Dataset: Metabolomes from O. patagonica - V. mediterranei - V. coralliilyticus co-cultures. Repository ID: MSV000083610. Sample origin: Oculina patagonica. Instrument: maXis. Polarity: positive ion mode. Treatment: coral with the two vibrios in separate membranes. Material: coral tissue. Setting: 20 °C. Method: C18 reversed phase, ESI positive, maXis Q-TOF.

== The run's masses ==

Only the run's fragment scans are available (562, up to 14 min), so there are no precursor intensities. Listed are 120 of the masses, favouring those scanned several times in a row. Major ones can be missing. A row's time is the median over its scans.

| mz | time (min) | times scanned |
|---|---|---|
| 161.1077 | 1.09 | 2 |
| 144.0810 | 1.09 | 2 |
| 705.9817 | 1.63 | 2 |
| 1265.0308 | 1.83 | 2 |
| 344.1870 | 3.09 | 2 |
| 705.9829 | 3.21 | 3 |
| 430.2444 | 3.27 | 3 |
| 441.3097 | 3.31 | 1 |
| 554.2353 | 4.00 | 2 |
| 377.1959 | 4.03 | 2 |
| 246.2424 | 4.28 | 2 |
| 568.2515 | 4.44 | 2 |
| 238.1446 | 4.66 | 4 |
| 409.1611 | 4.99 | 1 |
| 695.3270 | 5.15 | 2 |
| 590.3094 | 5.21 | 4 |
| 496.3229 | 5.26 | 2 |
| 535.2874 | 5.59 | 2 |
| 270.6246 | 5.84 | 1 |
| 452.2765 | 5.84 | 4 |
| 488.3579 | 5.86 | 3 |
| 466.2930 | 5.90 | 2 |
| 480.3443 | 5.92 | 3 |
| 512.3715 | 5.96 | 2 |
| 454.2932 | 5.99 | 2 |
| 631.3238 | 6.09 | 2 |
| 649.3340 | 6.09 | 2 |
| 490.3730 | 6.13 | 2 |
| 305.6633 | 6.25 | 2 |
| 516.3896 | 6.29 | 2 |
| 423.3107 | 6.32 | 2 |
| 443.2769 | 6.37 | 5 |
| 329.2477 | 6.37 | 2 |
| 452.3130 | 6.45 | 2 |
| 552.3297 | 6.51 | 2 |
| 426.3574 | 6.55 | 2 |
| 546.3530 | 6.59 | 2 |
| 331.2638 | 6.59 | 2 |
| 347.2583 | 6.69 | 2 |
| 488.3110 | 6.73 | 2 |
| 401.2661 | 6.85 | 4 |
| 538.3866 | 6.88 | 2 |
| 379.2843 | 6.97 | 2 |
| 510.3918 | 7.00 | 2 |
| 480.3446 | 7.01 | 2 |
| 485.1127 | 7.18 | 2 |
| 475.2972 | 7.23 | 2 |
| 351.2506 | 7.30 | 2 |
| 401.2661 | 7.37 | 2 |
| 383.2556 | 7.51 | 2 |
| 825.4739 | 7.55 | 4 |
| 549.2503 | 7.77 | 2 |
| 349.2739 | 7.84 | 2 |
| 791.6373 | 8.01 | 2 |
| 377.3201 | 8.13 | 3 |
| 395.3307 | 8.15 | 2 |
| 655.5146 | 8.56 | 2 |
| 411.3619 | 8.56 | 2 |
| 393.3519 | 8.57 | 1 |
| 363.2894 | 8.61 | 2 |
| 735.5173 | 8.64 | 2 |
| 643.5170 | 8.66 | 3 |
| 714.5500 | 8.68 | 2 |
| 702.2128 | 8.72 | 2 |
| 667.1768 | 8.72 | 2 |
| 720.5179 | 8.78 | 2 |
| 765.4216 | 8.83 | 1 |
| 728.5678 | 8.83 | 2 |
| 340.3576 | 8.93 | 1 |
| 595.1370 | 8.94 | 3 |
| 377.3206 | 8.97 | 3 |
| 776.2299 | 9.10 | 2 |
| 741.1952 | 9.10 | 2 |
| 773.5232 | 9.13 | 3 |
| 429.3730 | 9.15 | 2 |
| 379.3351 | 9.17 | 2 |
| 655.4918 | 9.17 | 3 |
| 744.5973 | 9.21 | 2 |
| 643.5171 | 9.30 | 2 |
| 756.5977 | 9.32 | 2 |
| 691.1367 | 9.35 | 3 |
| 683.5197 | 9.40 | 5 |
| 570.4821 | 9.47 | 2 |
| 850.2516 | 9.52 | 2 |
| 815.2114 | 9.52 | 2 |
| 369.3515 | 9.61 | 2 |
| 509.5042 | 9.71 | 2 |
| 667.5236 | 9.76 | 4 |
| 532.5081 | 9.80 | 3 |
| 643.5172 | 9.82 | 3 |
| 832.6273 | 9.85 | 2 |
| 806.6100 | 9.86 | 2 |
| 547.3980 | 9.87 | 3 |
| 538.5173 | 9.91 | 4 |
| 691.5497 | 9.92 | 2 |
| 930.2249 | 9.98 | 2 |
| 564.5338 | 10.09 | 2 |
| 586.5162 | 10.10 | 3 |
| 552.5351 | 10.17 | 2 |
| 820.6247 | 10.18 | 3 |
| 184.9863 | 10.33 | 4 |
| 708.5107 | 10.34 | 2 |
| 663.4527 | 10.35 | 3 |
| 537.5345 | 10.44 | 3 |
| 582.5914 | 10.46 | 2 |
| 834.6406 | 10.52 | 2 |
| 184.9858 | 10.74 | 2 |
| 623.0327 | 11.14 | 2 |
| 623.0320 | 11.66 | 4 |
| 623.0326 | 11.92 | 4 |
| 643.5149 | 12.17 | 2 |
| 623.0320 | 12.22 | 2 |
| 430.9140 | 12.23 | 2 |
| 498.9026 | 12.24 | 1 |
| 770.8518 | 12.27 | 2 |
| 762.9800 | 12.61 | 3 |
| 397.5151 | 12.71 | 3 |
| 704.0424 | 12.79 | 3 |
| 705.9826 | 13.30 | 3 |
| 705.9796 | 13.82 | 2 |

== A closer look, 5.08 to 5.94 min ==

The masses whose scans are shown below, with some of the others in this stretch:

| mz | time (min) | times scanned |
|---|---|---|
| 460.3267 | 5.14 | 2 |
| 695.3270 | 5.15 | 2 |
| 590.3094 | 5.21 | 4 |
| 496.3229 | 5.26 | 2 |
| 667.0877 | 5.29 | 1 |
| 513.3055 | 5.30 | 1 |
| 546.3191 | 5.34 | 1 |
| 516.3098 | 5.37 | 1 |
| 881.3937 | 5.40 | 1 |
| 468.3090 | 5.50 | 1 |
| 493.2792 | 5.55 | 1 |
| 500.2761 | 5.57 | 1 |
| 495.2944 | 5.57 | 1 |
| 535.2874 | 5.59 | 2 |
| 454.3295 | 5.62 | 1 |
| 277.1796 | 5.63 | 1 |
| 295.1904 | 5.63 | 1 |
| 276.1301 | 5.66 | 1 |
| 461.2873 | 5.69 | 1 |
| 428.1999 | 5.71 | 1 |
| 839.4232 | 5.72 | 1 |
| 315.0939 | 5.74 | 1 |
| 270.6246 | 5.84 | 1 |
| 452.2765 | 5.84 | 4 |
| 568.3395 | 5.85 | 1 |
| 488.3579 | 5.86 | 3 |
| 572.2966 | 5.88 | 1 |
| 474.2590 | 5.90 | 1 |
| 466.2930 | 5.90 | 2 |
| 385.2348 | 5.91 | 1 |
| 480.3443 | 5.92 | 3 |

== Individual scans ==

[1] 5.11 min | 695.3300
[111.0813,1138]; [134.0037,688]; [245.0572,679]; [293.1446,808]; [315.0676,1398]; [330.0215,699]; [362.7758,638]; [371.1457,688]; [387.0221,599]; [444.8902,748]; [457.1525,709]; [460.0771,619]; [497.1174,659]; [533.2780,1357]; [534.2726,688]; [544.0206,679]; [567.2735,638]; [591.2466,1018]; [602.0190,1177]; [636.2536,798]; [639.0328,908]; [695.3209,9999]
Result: Ion formula probably C33H52NaO14+. A better scan would help confirm this.

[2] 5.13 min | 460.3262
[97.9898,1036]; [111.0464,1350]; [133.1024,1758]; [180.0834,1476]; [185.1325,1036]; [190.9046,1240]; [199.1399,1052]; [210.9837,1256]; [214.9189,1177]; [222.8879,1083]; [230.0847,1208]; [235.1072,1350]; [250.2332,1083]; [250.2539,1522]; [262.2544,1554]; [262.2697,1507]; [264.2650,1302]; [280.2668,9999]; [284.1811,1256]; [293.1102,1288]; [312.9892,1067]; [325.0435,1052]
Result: Ion formula probably C24H46NO7+.

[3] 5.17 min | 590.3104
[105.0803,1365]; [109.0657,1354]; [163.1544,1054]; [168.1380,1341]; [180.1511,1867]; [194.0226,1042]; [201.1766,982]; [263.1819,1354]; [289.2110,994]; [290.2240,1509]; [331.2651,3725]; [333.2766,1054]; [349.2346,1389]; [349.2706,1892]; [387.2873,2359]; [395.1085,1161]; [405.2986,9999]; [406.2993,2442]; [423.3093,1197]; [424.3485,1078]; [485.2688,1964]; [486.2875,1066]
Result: Tentatively the lipid PS 22:3 (C28H48NO10P, [M+H]+). A better scan would help confirm this.
Annotated peaks: 486.2875 = C28H40NO6+; 485.2688 = C25H42O7P+; 423.3093 = C25H43O5+; 405.2986 = C25H41O4+; 395.1085 = C15H24O10P+; 387.2873 = C25H39O3+; 333.2766 = C22H37O2+; 331.2651 = C22H35O2+; 263.1819 = C20H23+; 168.1380 = C10H18NO+; 109.0657 = C7H9O+

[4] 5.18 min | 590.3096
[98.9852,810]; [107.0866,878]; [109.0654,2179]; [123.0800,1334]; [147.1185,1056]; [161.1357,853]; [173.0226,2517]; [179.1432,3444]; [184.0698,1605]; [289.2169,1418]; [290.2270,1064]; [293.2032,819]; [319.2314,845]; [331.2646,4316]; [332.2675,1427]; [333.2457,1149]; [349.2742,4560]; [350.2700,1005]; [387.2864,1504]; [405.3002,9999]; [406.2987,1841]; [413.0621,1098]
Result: Tentatively the lipid PS 22:3 (C28H48NO10P, [M+H]+).
Annotated peaks: 405.3002 = C25H41O4+; 387.2864 = C25H39O3+; 350.2700 = C21H36NO3+; 349.2742 = C22H37O3+; 331.2646 = C22H35O2+; 289.2169 = C19H29O2+; 179.1432 = C12H19O+; 123.0800 = C8H11O+; 109.0654 = C7H9O+; 107.0866 = C8H11+; 98.9852 = H4O4P+

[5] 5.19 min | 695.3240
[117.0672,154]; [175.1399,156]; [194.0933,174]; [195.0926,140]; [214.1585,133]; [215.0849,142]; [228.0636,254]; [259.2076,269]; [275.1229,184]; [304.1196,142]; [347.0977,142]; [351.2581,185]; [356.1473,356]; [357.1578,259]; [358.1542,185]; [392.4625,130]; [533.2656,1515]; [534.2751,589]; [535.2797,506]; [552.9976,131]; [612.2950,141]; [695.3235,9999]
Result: Ion formula probably C33H52NaO14+. A better scan would help confirm this.

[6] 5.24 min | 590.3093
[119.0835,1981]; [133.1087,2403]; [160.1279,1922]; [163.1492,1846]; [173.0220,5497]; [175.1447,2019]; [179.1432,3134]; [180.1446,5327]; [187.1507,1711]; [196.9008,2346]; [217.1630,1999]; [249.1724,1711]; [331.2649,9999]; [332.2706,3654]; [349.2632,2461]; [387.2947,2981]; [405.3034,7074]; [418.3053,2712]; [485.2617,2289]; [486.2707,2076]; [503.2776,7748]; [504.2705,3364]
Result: Ion formula probably C28H49NO10P+. Likely class: Glycerophospholipids.
Annotated peaks: 504.2705 = C24H43NO8P+ (C4H6O2 lost); 503.2776 = C25H44O8P+ (C3H5NO2 lost); 418.3053 = C22H45NO4P+; 405.3034 = C25H41O4+; 331.2649 = C22H35O2+; 179.1432 = C12H19O+; 173.0220 = C3H10O6P+; 163.1492 = C12H19+

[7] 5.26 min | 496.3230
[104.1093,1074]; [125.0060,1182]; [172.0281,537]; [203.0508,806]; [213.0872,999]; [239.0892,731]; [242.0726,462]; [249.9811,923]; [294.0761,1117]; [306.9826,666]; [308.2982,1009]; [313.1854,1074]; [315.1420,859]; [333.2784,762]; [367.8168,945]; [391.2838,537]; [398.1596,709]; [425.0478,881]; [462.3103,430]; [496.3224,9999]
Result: Ion formula probably C25H47NNaO7+. This ion alone may not settle the call.

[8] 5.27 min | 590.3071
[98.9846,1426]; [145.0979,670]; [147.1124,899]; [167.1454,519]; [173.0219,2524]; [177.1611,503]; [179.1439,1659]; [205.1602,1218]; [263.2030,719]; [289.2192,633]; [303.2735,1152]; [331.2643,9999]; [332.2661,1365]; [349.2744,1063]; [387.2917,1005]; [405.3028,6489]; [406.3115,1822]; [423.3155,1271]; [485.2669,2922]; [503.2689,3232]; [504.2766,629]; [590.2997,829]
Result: C28H49NO10P+; most likely C28H48NO10P as [M+H]+. No structure assigned. Likely class: Glycerophospholipids.
Structure candidates for C28H48NO10P [M+H]+, most likely first: CCCCCc1oc(C=CCCCCCCCCC(=O)OCC(O)COP(=O)(O)OCC(N)C(=O)O)c(C)c1C (in silico): 0.18; something else: 0.82
Annotated peaks: 485.2669 = C25H42O7P+; 406.3115 = C21H45NO4P+; 405.3028 = C25H41O4+; 387.2917 = C25H39O3+; 349.2744 = C22H37O3+; 331.2643 = C22H35O2+; 263.2030 = C17H27O2+; 205.1602 = C14H21O+; 179.1439 = C12H19O+; 173.0219 = C3H10O6P+; 98.9846 = H4O4P+

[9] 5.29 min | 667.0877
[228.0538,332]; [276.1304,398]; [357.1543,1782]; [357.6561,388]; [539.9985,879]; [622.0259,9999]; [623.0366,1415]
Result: Not annotated.

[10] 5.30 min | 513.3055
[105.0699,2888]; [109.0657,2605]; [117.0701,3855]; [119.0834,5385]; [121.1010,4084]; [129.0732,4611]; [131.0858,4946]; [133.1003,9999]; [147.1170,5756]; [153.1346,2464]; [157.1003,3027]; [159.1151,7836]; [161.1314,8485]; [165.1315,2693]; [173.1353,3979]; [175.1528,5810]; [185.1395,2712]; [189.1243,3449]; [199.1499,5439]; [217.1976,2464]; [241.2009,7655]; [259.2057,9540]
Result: Ion formula probably C27H45O9+. Much of the strong signal is not assigned to this ion.

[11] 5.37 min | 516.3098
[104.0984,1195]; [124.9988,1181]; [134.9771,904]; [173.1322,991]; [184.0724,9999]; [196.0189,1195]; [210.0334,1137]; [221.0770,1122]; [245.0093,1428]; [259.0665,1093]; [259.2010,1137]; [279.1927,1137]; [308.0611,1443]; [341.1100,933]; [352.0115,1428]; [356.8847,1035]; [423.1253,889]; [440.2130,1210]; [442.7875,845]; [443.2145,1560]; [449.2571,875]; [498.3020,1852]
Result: Ion formula probably C26H47NO7P+.

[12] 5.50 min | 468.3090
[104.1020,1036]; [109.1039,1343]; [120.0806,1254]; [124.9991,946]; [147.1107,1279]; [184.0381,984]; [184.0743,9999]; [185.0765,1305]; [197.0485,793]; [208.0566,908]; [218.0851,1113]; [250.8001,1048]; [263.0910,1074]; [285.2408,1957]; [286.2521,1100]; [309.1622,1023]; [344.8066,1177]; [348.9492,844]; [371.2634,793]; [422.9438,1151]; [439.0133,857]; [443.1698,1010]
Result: Composition C22H47NO7P+; not identified further. Likely class: Glycerophospholipids.
Annotated peaks: 286.2521 = C20H32N+; 285.2408 = C17H33O3+; 124.9991 = C2H6O4P+; 120.0806 = C8H10N+

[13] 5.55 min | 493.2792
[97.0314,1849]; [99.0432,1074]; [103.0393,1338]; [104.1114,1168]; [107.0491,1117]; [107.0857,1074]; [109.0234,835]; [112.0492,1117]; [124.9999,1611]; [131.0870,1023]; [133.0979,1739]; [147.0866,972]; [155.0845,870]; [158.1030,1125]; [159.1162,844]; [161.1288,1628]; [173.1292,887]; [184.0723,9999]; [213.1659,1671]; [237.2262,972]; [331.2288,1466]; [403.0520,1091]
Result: Losses from the precursor: C6H10O5 to 331.2288. Low-mass fragments fit 107.0857 C8H11+, 103.0393 C4H7O3+.

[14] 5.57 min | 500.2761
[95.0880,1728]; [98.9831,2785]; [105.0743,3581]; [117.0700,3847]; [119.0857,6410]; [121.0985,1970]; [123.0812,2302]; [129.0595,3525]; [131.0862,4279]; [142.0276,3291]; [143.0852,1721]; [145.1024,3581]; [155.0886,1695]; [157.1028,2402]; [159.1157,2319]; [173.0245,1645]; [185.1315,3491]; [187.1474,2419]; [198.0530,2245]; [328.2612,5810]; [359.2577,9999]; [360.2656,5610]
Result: [M+H]+ of LPE 20:5, C25H42NO7P (rule-based lipid annotation). The chain is known only by its carbons and double bonds.
Annotated peaks: 360.2656 = C19H39NO3P+; 359.2577 = C23H35O3+; 198.0530 = C5H13NO5P+; 187.1474 = C14H19+; 185.1315 = C14H17+; 159.1157 = C12H15+; 145.1024 = C11H13+; 143.0852 = C11H11+; 131.0862 = C10H11+; 123.0812 = C8H11O+; 119.0857 = C9H11+; 117.0700 = C9H9+; 98.9831 = H4O4P+

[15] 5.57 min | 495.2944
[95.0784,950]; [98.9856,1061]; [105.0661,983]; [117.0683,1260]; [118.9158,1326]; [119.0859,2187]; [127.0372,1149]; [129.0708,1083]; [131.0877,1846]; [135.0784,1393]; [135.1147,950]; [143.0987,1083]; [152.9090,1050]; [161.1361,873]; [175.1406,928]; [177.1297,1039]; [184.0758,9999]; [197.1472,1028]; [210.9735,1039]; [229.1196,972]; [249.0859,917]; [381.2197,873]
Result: Low-mass fragments fit 129.0708 C10H9+, 119.0859 C9H11+.

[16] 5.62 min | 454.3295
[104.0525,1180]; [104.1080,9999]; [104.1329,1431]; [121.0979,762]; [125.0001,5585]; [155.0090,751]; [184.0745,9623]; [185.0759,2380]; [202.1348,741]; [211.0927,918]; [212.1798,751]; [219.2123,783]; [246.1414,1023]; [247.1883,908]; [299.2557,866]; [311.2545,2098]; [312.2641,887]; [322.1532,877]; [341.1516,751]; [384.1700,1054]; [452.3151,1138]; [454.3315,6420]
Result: C22H49NO6P+; most likely C22H48NO6P as [M+H]+. No structure assigned. Likely class: Glycerophospholipids.
Annotated peaks: 454.3315 = precursor; 219.2123 = C16H27+; 125.0001 = C2H6O4P+; 104.1080 = C5H14NO+

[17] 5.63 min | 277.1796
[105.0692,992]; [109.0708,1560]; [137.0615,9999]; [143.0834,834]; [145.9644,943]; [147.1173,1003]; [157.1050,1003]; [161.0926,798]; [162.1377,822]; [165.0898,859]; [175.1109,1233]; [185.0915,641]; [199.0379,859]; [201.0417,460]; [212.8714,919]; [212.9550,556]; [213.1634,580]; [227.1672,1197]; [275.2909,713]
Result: C17H25O3+; most likely C17H24O3 as [M+H]+. No structure assigned. Much of the strong signal is not assigned to this ion.

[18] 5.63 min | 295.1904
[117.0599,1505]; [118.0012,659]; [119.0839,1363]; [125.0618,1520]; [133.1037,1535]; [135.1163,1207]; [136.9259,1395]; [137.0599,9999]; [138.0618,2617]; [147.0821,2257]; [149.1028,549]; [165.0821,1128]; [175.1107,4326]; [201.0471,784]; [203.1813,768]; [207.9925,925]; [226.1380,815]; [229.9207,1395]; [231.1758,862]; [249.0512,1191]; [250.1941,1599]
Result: C17H27O4+; most likely C17H26O4 as [M+H]+. No structure assigned.
Annotated peaks: 231.1758 = C16H23O+ (CH2O2 + H2O lost); 203.1813 = C15H23+ (C2H4O4 lost); 175.1107 = C12H15O+; 137.0599 = C8H9O2+; 135.1163 = C10H15+

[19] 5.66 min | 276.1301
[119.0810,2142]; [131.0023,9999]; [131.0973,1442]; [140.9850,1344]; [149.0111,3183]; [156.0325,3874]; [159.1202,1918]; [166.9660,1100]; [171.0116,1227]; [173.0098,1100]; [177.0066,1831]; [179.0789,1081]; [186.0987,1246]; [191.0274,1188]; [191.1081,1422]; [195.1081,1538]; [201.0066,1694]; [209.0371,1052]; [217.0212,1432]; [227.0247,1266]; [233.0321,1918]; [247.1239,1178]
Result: Low-mass fragments fit 119.0810 C4H11N2O2+.

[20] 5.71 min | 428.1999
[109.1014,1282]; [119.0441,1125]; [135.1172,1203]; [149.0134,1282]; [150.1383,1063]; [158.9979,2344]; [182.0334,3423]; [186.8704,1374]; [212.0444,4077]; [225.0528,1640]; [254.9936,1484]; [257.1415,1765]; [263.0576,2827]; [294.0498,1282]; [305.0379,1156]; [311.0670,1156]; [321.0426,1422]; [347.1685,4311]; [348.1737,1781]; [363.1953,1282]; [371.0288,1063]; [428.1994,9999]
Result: Low-mass fragments fit 135.1172 C10H15+, 109.1014 C8H13+.

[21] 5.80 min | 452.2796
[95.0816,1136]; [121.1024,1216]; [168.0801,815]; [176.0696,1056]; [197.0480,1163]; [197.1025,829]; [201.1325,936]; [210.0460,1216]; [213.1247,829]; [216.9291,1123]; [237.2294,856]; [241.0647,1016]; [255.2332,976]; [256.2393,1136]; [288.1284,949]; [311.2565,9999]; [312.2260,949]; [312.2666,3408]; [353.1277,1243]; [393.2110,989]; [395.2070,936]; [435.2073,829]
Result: Likely the lipid LPE 16:1 (C21H42NO7P, [M+H]+). A better scan would help confirm this.
Annotated peaks: 311.2565 = C19H35O3+; 255.2332 = C16H31O2+; 213.1247 = C8H22O4P+; 176.0696 = C10H10NO2+; 168.0801 = C12H10N+; 121.1024 = C9H13+

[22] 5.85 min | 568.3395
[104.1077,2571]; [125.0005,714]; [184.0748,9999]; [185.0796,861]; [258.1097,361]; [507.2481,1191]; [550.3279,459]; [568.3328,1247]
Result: LPC 22:6, C30H50NO7P, [M+H]+; lysophosphatidylcholine by its class-specific fragments. The chain is known only by its carbons and double bonds.
Annotated peaks: 550.3279 = C30H49NO6P+ (H2O lost); 125.0005 = C2H6O4P+; 104.1077 = C5H14NO+

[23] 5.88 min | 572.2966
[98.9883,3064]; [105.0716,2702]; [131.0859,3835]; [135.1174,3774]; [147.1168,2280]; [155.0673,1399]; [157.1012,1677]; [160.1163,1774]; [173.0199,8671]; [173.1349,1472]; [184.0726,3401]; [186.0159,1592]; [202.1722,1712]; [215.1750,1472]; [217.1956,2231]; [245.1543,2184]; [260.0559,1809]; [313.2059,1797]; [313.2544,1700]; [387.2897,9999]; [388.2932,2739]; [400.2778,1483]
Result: Ion formula probably C28H47NO9P+.
Annotated peaks: 387.2897 = C25H39O3+; 313.2544 = C22H33O+; 260.0559 = C13H10NO5+; 245.1543 = C16H21O2+; 217.1956 = C16H25+; 186.0159 = C3H9NO6P+; 184.0726 = C5H15NO4P+; 173.0199 = C3H10O6P+; 157.1012 = C12H13+; 147.1168 = C11H15+; 135.1174 = C10H15+; 131.0859 = C10H11+

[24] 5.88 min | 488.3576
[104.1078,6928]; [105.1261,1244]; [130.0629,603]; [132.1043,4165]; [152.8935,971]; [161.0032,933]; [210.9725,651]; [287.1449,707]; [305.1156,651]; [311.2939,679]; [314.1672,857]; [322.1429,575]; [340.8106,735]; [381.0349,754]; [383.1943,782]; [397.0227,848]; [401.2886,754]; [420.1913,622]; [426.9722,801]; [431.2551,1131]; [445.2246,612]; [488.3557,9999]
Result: Ion formula probably C26H50NO7+. A better scan would help confirm this.

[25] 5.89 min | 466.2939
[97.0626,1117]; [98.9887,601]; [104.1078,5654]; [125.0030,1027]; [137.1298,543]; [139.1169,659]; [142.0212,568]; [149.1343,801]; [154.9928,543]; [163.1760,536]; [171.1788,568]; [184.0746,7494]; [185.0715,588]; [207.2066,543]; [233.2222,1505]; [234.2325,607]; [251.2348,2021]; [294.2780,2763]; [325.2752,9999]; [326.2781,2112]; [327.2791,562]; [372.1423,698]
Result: Composition C22H45NO7P+; not identified further. Likely class: Glycerophospholipids.
Annotated peaks: 325.2752 = C20H37O3+; 294.2780 = C19H36NO+; 104.1078 = C5H14NO+

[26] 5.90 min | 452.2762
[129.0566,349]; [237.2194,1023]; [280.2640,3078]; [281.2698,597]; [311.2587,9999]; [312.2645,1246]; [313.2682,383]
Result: Fragments are those of a lysophosphatidylethanolamine. Mass fits LPE 16:1, C21H42NO7P, as [M+H]+.
Annotated peaks: 311.2587 = C19H35O3+; 280.2640 = C18H34NO+

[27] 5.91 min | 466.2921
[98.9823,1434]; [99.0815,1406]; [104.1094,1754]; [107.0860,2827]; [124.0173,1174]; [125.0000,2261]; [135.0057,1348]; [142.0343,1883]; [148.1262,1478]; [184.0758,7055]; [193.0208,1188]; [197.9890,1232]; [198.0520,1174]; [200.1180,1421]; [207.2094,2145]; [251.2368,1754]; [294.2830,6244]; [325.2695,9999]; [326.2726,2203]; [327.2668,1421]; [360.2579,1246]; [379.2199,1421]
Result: Composition C22H45NO7P+; not identified further.

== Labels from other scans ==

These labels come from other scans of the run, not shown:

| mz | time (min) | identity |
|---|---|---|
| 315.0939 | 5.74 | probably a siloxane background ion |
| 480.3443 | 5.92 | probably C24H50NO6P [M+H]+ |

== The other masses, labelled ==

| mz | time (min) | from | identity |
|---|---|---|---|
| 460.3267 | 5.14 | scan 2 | tentatively C24H46NO7+ |
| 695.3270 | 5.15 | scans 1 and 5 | tentatively C33H52NaO14+ |
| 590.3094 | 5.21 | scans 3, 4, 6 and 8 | tentatively PS 22:3, C28H48NO10P [M+H]+ |
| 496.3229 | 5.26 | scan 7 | tentatively C25H47NNaO7+ |
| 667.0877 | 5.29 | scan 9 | unlabelled |
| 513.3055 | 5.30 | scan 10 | tentatively C27H45O9+ (the spectrum may be mixed) |
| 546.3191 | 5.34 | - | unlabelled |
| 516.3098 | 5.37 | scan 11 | tentatively C26H47NO7P+ |
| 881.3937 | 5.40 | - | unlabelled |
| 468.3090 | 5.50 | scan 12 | C22H47NO7P+ |
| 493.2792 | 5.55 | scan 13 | unlabelled |
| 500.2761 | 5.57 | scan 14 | LPE 20:5, C25H42NO7P [M+H]+ |
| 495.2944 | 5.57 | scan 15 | unlabelled |
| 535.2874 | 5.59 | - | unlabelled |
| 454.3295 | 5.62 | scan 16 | probably C22H48NO6P [M+H]+ |
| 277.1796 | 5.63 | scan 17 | probably C17H24O3 [M+H]+ (the spectrum may be mixed) |
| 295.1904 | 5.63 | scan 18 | probably C17H26O4 [M+H]+ |
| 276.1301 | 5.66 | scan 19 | unlabelled |
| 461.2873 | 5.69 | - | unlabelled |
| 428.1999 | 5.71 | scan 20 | unlabelled |
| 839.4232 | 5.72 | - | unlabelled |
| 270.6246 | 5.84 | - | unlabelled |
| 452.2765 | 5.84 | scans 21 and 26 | likely LPE 16:1, C21H42NO7P [M+H]+ |
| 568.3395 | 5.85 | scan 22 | LPC 22:6, C30H50NO7P [M+H]+ |
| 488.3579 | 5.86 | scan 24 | tentatively C26H50NO7+ |
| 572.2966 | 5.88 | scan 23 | tentatively C28H47NO9P+ |
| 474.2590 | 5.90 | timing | probably [M+Na]+ of the molecule that gives 452.2765 (likely LPE 16:1) |
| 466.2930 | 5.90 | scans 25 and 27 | C22H45NO7P+ |
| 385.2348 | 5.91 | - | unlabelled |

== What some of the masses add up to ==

- At 5.84 min, 2 masses probably come from one molecule, likely LPE 16:1 (C21H42NO7P): 452.2765 [M+H]+ and 474.2590 [M+Na]+.